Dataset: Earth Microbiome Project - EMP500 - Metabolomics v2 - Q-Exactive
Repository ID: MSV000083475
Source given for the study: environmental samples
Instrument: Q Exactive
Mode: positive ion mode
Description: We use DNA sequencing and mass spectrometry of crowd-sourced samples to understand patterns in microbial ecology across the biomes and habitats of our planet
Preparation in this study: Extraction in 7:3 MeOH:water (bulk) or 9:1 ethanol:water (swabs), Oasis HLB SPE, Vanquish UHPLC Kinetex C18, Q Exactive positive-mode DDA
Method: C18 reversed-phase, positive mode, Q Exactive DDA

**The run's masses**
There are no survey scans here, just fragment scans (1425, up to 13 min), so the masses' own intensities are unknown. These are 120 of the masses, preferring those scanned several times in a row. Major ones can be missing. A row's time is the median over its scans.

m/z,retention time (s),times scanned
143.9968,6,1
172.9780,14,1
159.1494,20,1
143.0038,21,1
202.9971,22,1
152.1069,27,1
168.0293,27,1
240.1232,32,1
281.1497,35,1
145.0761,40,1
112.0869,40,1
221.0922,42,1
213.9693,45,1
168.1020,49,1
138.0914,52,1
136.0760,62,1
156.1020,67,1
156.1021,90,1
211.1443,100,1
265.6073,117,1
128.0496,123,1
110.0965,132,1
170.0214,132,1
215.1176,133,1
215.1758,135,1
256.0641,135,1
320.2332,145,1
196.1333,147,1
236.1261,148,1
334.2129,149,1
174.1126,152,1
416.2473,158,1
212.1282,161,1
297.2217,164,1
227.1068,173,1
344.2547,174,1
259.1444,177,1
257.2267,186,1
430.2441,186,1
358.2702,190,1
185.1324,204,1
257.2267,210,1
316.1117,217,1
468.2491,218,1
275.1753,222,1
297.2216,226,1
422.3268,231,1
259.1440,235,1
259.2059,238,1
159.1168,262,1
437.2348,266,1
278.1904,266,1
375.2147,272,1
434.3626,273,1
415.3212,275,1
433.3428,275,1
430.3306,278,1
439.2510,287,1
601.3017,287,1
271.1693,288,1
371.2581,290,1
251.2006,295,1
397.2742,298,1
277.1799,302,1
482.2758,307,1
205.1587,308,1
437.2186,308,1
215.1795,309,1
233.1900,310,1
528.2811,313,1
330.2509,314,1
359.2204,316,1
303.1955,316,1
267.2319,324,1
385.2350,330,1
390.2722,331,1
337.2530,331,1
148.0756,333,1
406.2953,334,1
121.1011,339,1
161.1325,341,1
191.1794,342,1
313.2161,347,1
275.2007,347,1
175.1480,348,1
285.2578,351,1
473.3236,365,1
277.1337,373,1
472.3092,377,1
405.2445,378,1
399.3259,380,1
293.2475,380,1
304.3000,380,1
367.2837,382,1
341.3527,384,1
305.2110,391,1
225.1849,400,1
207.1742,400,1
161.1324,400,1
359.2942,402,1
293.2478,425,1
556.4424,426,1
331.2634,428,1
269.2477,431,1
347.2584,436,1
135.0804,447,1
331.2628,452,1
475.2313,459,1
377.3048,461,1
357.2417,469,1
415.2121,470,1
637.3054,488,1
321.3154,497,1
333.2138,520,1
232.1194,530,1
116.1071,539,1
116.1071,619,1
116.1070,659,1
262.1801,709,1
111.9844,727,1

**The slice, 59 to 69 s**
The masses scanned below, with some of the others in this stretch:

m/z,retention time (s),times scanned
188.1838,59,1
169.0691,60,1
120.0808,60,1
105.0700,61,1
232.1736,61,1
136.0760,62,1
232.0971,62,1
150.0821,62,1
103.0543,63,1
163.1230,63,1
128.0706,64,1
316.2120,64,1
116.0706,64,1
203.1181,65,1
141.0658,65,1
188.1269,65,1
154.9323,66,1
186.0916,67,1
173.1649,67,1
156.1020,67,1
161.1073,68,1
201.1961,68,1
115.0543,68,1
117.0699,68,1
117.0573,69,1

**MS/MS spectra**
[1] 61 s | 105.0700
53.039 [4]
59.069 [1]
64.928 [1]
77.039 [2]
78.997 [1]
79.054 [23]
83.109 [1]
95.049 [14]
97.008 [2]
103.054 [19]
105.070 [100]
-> Ion formula C8H9+; adduct and structure open.

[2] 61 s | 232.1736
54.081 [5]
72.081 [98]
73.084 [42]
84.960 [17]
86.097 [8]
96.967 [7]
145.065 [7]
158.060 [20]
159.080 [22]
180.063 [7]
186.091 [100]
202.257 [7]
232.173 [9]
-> Ion formula C11H23N2O3+; adduct and structure open. The selected precursor is its M+1 isotope peak.

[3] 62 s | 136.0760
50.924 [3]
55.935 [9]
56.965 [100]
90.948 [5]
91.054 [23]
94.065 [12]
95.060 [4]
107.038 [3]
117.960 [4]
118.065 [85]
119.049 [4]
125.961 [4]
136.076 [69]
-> Losses from the precursor: H2O to 118.065, C2H2O to 94.065, CH3NO to 91.054. Ion formula C8H10NO+; adduct and structure open.

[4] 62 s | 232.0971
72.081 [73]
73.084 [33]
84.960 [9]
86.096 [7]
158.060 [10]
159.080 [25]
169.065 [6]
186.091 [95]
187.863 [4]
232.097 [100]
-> Ion formula C13H14NO3+; adduct and structure open.

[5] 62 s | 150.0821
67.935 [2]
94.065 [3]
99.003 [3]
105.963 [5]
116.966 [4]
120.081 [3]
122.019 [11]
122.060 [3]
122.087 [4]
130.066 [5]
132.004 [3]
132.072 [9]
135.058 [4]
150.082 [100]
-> Losses from the precursor: H2O to 132.072, CO to 122.087.

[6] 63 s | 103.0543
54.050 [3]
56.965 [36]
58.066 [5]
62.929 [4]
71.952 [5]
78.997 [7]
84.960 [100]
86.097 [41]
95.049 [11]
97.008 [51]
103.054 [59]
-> No annotation.

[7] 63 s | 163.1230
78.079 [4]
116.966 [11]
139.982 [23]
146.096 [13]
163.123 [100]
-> Losses from the precursor: NH3 to 146.096. Ion C10H15N2+, likely [M+H]+ of C10H14N2; structure open.

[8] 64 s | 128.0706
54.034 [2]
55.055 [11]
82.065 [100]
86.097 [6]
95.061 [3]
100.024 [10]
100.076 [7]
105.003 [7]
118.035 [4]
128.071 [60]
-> Losses from the precursor: CH2O2 to 82.065. Ion C6H10NO2+, likely [M+H]+ of C6H9NO2; structure open.
Candidates for C6H9NO2 [M+H]+, with the chance of each:
  0.14 2,3,4,5-tetrahydropyridine-2-carboxylic acid, O=C(O)C1CCCC=N1
  0.86 other

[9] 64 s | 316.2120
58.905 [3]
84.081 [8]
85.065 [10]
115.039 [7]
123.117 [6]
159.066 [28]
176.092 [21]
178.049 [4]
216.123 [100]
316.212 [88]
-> Tentatively COC(=O)CCC(=O)OCCN1C(C)(C)CC(O)CC1(C)C (C16H29NO5, [M+H]+).
Candidates for C16H29NO5 [M+H]+, with the chance of each:
  0.65 COC(=O)CCC(=O)OCCN1C(C)(C)CC(O)CC1(C)C
  0.06 C=C(CC(=O)OC)OOCCN1C(C)(C)CC(O)CC1(C)C
  0.03 COC(=O)CCC(=O)OCCN1C(C)(C)CCC(O)C1(C)C
  0.26 other

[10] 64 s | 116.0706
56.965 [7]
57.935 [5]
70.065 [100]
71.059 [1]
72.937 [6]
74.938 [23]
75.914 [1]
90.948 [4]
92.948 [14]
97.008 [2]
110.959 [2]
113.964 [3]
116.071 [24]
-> Losses from the precursor: CH2O2 to 70.065. Likely Proline, O=C(O)C1CCCN1 (C5H9NO2, [M+H]+).
Candidates for C5H9NO2 [M+H]+, with the chance of each:
  0.80 Proline, O=C(O)C1CCCN1
  0.20 other

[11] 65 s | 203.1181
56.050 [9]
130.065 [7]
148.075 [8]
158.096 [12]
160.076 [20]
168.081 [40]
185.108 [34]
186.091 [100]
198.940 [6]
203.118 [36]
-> Ion formula C12H15N2O+; adduct and structure open.

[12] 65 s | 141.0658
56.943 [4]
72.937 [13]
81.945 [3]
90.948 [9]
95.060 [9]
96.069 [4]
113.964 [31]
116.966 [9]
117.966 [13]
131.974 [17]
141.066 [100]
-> Losses from the precursor: CH2O2 to 95.060. Tentative composition C6H9N2O2+.

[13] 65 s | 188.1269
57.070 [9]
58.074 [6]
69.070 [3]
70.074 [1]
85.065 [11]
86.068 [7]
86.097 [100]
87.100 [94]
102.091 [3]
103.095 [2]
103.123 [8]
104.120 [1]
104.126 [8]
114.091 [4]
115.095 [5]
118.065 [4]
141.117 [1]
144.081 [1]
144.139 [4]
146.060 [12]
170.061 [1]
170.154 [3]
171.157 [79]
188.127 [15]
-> Tentative composition C12H15N2+. The selected precursor is its M+1 isotope peak.

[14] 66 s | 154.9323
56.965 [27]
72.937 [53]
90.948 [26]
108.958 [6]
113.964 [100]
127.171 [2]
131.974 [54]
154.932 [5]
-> Likely inorganic or metal-containing ion.

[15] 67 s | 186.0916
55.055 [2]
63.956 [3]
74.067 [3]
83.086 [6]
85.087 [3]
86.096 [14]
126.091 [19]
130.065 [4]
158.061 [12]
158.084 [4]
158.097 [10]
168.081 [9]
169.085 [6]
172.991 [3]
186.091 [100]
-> Losses from the precursor: H2O to 168.081, CO to 158.097, C2H4 to 158.061. Tentative composition C12H12NO+.

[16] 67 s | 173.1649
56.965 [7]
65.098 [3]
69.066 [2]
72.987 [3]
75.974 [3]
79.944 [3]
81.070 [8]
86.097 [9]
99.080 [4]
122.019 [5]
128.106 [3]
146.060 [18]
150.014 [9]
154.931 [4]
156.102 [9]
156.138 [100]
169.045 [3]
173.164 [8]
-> Losses from the precursor: NH3 to 156.138. Ion C9H21N2O+, likely [M+H]+ of C9H20N2O; structure open. This scan alone may not settle the call.

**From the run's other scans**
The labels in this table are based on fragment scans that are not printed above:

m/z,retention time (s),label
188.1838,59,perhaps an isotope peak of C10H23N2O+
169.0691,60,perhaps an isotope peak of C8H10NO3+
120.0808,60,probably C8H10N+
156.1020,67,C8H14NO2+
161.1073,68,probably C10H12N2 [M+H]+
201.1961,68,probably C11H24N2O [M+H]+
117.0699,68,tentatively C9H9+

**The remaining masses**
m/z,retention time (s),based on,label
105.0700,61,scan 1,probably C8H9+
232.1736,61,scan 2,perhaps an isotope peak of C11H23N2O3+
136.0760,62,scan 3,C8H10NO+
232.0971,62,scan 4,C13H14NO3+
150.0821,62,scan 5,unknown
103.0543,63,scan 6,unknown
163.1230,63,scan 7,probably C10H14N2 [M+H]+
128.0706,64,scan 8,probably C6H9NO2 [M+H]+
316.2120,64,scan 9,"tentatively COC(=O)CCC(=O)OCCN1C(C)(C)CC(O)CC1(C)C, C16H29NO5 [M+H]+, usually a lab contaminant"
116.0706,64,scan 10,"likely Proline, C5H9NO2 [M+H]+"
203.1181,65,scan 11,C12H15N2O+
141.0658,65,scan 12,tentatively C6H9N2O2+
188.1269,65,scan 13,perhaps an isotope peak of C12H15N2+
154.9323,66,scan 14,probably an inorganic or metal-containing ion
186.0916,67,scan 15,tentatively C12H12NO+
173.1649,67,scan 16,probably C9H20N2O [M+H]+
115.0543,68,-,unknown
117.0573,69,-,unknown